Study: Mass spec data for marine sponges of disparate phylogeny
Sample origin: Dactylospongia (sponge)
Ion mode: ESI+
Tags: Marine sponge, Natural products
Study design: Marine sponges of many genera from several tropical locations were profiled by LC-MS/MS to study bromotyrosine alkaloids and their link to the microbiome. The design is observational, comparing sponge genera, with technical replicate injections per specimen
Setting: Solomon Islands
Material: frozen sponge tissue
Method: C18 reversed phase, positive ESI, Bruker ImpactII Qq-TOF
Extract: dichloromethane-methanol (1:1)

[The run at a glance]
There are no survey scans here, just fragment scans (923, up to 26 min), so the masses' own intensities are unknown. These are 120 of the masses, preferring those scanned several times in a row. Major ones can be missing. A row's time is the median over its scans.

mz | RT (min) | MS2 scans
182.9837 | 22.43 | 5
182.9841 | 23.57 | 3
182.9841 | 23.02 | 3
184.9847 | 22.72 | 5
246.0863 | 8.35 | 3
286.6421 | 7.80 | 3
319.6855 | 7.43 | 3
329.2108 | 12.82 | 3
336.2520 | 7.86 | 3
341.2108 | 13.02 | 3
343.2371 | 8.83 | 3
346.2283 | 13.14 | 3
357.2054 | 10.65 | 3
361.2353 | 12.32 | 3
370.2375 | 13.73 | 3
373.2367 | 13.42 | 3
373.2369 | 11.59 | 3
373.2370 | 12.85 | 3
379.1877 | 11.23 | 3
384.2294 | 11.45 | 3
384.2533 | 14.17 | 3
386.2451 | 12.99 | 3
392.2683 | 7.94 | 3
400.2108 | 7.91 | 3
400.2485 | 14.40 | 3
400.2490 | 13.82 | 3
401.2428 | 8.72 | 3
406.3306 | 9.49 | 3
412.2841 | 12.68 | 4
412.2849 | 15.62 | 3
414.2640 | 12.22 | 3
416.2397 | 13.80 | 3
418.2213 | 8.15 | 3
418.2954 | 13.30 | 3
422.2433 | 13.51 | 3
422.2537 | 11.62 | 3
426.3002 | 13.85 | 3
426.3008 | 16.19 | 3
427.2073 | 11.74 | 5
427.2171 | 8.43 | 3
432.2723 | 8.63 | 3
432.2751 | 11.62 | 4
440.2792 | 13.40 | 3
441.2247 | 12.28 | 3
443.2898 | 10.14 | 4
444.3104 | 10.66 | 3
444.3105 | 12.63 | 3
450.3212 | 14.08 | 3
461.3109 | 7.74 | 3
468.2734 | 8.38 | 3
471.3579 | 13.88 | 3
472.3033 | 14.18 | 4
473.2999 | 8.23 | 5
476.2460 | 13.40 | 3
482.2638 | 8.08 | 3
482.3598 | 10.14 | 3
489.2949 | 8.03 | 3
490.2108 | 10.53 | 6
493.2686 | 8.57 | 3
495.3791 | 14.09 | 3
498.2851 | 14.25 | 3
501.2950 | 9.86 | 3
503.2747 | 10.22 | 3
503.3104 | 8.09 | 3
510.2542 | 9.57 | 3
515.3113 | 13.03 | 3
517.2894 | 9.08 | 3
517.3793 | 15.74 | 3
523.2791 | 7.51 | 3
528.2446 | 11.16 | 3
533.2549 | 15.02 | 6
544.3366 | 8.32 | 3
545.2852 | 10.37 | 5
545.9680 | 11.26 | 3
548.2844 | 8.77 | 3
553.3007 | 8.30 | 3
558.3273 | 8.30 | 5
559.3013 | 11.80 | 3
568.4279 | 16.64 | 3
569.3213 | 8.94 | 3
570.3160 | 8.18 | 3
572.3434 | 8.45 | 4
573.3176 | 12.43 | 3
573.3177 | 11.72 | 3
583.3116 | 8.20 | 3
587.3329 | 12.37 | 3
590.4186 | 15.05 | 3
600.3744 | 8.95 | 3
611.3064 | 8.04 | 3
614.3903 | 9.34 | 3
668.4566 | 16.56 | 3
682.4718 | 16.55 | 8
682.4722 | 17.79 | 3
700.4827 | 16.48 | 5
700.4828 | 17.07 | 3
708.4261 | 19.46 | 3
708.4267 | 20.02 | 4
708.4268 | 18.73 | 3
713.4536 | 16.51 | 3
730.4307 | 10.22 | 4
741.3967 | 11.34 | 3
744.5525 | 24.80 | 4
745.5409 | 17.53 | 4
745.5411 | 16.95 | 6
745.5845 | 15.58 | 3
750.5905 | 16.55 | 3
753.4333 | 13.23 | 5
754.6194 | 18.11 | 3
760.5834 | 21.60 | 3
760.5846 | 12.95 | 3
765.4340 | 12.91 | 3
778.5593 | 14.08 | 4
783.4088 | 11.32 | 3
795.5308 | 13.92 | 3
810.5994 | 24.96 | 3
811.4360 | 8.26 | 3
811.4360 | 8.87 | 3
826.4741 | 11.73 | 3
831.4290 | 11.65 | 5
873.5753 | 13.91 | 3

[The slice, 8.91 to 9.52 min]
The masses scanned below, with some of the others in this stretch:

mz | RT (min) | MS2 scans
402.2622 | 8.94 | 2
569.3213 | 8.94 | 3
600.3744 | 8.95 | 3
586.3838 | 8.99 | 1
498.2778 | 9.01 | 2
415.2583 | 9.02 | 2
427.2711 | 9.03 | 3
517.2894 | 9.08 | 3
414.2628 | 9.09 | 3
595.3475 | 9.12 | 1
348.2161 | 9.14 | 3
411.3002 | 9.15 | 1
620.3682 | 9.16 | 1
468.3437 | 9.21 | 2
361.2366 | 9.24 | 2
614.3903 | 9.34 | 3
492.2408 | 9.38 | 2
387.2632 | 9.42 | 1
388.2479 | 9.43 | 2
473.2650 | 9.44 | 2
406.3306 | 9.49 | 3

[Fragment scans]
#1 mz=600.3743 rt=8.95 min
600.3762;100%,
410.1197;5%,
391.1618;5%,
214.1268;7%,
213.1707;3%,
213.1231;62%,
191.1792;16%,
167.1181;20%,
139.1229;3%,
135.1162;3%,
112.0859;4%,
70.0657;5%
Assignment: Small ions: 139.1229 C8H15N2+, 70.0657 C4H8N+. No confident formula. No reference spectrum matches.

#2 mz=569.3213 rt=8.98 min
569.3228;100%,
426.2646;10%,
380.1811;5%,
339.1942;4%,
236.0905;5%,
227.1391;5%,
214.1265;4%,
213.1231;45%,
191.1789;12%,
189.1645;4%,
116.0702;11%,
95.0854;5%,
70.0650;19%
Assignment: Likely formula C32H44N2O7 ([M+H]+, ion C32H45N2O7+).
Fragment ions:
  569.3228 precursor
  426.2646 C26H36NO4+
  339.1942 C22H27O3+
  236.0905 C12H14NO4+
  227.1391 C11H19N2O3+
  213.1231 C10H17N2O3+
  189.1645 C14H21+
  116.0702 C5H10NO2+
  95.0854 C7H11+
  70.0650 C4H8N+

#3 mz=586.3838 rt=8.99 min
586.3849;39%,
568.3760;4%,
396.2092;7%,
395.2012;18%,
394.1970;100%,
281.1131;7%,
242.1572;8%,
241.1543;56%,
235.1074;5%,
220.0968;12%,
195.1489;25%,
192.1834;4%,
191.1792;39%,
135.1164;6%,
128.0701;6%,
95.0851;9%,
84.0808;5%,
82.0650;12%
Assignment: Small ions: 95.0851 C7H11+, 82.0650 C5H8N+. No confident formula. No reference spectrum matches.

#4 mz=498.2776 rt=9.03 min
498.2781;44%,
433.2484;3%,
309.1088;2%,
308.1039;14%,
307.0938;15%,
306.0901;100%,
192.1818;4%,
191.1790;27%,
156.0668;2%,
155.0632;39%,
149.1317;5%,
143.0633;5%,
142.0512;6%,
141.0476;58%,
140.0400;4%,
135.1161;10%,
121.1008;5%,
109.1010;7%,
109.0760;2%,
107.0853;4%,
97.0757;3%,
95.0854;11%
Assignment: Small ions: 109.1010 C8H13+, 95.0854 C7H11+. No confident formula. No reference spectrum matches.

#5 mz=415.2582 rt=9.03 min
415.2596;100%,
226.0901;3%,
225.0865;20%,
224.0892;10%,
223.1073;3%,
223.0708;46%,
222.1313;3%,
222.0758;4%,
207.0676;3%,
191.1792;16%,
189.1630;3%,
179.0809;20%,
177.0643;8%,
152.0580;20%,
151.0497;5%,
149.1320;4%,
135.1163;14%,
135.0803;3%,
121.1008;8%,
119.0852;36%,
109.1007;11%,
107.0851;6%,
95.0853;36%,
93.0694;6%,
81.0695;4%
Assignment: Small ions: 149.1320 C11H17+, 119.0852 C9H11+, 109.1007 C8H13+, 107.0851 C8H11+, 95.0853 C7H11+, 93.0694 C7H9+, 81.0695 C6H9+. Ranked ion formulas (unconfirmed): C24H35N2O4+, score 0.22. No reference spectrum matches.

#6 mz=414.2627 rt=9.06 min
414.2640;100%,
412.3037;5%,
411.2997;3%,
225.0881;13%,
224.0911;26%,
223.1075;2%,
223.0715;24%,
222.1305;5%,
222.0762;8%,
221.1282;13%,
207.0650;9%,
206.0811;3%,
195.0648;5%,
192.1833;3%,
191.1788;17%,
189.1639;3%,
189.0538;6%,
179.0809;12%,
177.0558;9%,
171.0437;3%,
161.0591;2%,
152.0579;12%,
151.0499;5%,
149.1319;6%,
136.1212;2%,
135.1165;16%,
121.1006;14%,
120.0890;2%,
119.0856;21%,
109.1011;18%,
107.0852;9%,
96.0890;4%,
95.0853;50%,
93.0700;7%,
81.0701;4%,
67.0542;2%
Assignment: Best ion formula, uncertain: C25H36NO4+.
Fragment ions:
  414.2640 precursor
  224.0911 C11H14NO4+
  222.0762 C11H12NO4+
  207.0650 C11H11O4+
  206.0811 C11H12NO3+
  195.0648 C10H11O4+
  189.1639 C14H21+
  189.0538 C11H9O3+
  177.0558 C10H9O3+
  171.0437 C11H7O2+
  161.0591 C10H9O2+
  149.1319 C11H17+
  119.0856 C9H11+
  109.1011 C8H13+
  107.0852 C8H11+
  95.0853 C7H11+
  93.0700 C7H9+
  81.0701 C6H9+

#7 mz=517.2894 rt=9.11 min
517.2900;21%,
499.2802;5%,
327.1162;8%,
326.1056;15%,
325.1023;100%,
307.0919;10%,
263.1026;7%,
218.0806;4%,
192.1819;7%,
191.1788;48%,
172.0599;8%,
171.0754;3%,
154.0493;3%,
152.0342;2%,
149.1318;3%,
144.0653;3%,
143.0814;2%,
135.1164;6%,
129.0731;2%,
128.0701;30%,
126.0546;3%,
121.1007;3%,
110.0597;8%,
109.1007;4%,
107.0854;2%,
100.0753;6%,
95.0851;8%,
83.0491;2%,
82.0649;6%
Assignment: Best ion formula, uncertain: C28H41N2O7+.
Fragment ions:
  517.2900 precursor
  499.2802 C28H39N2O6+
  327.1162 C14H19N2O7+
  325.1023 C14H17N2O7+
  307.0919 C14H15N2O6+
  263.1026 C13H15N2O4+
  172.0599 C7H10NO4+
  128.0701 C6H10NO2+
  110.0597 C6H8NO+
  100.0753 C5H10NO+
  95.0851 C7H11+
  82.0649 C5H8N+

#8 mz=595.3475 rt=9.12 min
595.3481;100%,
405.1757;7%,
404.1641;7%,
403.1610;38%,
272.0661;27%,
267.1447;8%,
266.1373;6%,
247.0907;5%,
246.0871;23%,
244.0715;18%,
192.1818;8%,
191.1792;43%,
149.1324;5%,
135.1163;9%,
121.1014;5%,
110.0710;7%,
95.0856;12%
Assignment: Small ions: 149.1324 C11H17+, 95.0856 C7H11+. No confident formula. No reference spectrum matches.

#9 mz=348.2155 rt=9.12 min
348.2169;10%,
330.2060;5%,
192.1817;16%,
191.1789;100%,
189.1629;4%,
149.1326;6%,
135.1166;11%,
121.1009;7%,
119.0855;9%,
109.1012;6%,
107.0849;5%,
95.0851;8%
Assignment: Composition C20H30NO4+; not identified further.
Fragment ions:
  348.2169 precursor
  330.2060 C20H28NO3+
  189.1629 C14H21+
  149.1326 C11H17+
  119.0855 C9H11+
  109.1012 C8H13+
  107.0849 C8H11+
  95.0851 C7H11+

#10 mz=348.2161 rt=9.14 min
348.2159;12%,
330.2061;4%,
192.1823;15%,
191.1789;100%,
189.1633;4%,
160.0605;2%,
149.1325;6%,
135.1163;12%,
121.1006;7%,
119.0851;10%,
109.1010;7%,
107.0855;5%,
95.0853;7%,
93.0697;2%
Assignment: Composition C20H30NO4+; not identified further.
Fragment ions:
  348.2159 precursor
  149.1325 C11H17+
  119.0851 C9H11+
  109.1010 C8H13+
  107.0855 C8H11+
  95.0853 C7H11+

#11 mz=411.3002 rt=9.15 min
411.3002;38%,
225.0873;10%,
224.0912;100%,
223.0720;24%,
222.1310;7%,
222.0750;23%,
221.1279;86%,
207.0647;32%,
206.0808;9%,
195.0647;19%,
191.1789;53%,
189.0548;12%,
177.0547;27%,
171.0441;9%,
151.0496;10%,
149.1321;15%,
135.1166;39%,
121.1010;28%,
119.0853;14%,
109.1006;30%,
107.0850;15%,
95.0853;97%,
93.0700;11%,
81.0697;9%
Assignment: Small ions: 149.1321 C11H17+, 119.0853 C9H11+, 109.1006 C8H13+, 95.0853 C7H11+, 93.0700 C7H9+, 81.0697 C6H9+. No confident formula. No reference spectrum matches.

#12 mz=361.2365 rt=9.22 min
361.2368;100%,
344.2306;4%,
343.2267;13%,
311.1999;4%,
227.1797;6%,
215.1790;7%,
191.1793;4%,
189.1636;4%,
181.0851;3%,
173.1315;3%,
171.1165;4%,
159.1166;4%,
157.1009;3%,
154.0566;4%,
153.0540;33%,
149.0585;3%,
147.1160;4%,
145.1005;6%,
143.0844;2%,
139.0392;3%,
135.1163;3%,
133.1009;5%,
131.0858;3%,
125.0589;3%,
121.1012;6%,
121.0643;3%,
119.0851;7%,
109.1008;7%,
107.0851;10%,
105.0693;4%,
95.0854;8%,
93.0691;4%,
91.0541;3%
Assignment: Composition C22H33O4+; not identified further.
Fragment ions:
  361.2368 precursor
  343.2267 C22H31O3+
  311.1999 C21H27O2+
  227.1797 C17H23+
  215.1790 C16H23+
  189.1636 C14H21+
  181.0851 C10H13O3+
  173.1315 C13H17+
  171.1165 C13H15+
  159.1166 C12H15+
  157.1009 C12H13+
  153.0540 C8H9O3+
  149.0585 C9H9O2+
  147.1160 C11H15+
  145.1005 C11H13+
  143.0844 C11H11+
  139.0392 C7H7O3+
  133.1009 C10H13+
  131.0858 C10H11+
  125.0589 C7H9O2+
  121.0643 C8H9O+
  119.0851 C9H11+
  109.1008 C8H13+
  107.0851 C8H11+
  105.0693 C8H9+
  95.0854 C7H11+
  93.0691 C7H9+
  91.0541 C7H7+

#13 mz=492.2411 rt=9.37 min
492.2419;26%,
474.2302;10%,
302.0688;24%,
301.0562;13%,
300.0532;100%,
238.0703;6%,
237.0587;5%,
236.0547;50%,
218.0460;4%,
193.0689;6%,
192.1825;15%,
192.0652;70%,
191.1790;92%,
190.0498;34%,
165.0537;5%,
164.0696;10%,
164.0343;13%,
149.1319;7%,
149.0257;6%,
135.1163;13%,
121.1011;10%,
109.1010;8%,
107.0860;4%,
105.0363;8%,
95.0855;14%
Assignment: Likely formula C26H37NO6S ([M+H]+, ion C26H38NO6S+). Class: Prenol lipids.
Fragment ions:
  492.2419 precursor
  474.2302 C26H36NO5S+
  302.0688 C12H16NO6S+
  300.0532 C12H14NO6S+
  238.0703 C11H12NO5+
  236.0547 C11H10NO5+
  218.0460 C11H8NO4+
  192.0652 C10H10NO3+
  190.0498 C10H8NO3+
  165.0537 C9H9O3+
  164.0696 C9H10NO2+
  164.0343 C8H6NO3+
  149.1319 C11H17+
  109.1010 C8H13+
  105.0363 C4H9OS+
  95.0855 C7H11+
Chance of each structure for C26H37NO6S [M+H]+:
  CC1=CCCC2C1(C)CCC(C)C2(C)CC1=C(O)C(=O)C=C(NC(CC[S+](C)[O-])C(=O)O)C1=O (in silico), p=0.16
  none of these, p=0.84

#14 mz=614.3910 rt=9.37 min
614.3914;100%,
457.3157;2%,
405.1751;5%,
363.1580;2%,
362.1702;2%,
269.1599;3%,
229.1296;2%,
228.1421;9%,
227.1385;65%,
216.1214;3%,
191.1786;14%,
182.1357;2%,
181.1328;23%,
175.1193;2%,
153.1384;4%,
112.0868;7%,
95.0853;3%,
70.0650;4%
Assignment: Small ions: 153.1384 C9H17N2+, 70.0650 C4H8N+. No confident formula. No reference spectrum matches.

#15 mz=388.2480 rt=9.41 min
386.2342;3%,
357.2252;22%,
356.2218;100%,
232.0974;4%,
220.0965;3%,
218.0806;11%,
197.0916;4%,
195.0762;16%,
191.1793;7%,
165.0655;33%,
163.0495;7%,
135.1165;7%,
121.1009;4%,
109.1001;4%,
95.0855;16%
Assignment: Likely formula C23H33NO4 ([M+H]+, ion C23H34NO4+).
Fragment ions:
  356.2218 C22H30NO3+
  218.0806 C12H12NO3+
  95.0855 C7H11+

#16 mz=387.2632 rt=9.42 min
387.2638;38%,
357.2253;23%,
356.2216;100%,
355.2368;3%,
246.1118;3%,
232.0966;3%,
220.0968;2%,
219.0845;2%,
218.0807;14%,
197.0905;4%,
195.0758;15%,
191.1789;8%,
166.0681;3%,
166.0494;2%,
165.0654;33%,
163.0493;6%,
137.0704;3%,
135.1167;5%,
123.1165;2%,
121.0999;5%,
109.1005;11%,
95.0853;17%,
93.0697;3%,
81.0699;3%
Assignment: Likely formula C23H34N2O3 ([M+H]+, ion C23H35N2O3+).
Fragment ions:
  387.2638 precursor
  356.2216 C22H30NO3+
  218.0807 C12H12NO3+
  195.0758 C9H11N2O3+
  165.0654 C8H9N2O2+
  163.0493 C8H7N2O2+
  109.1005 C8H13+
  95.0853 C7H11+

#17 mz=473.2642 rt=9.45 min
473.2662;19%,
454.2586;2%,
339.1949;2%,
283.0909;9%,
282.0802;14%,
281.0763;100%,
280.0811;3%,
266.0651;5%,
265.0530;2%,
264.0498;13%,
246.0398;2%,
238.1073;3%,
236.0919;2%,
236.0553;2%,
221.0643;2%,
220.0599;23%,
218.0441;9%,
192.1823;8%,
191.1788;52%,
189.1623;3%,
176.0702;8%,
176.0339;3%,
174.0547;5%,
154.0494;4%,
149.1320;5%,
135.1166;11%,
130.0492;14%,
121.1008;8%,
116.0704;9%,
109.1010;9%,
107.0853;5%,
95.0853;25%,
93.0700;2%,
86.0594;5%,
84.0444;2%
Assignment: Likely formula C26H36N2O6 ([M+H]+, ion C26H37N2O6+).
Fragment ions:
  473.2662 precursor
  283.0909 C12H15N2O6+
  281.0763 C12H13N2O6+
  266.0651 C12H12NO6+
  264.0498 C12H10NO6+
  220.0599 C11H10NO4+
  218.0441 C11H8NO4+
  176.0702 C10H10NO2+
  174.0547 C10H8NO2+
  149.1320 C11H17+
  130.0492 C5H8NO3+
  116.0704 C5H10NO2+
  109.1010 C8H13+
  107.0853 C8H11+
  95.0853 C7H11+
  86.0594 C4H8NO+

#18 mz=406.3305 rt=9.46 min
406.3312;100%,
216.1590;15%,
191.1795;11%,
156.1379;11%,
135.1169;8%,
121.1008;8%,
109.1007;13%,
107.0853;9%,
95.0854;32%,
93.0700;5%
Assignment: Composition C25H44NO3+; not identified further.
Fragment ions:
  406.3312 precursor
  216.1590 C11H22NO3+
  156.1379 C9H18NO+
  109.1007 C8H13+
  107.0853 C8H11+
  95.0854 C7H11+
  93.0700 C7H9+

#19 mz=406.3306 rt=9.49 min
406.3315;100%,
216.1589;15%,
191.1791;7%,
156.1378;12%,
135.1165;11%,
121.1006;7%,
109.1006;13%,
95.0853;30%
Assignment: Composition C25H44NO3+; not identified further.
Fragment ions:
  406.3315 precursor
  216.1589 C11H22NO3+
  156.1378 C9H18NO+
  109.1006 C8H13+
  95.0853 C7H11+

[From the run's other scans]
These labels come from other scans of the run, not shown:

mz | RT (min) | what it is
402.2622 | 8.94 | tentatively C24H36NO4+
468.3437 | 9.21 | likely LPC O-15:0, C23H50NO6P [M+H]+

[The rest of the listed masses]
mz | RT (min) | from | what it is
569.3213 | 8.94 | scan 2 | probably C32H44N2O7 [M+H]+
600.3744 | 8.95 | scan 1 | unknown
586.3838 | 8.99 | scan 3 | unknown
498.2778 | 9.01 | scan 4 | unknown
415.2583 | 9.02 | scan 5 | unknown
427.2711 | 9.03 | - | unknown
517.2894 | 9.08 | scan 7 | tentatively C28H41N2O7+
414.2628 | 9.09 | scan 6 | tentatively C25H36NO4+
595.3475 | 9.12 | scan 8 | unknown
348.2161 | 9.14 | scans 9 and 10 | C20H30NO4+
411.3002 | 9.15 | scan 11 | unknown
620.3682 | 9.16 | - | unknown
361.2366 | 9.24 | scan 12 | C22H33O4+
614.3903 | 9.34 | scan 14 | unknown
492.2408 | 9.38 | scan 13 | probably C26H37NO6S [M+H]+
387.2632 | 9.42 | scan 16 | probably C23H34N2O3 [M+H]+
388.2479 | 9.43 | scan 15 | probably C23H33NO4 [M+H]+
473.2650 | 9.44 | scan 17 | probably C26H36N2O6 [M+H]+
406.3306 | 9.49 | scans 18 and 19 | C25H44NO3+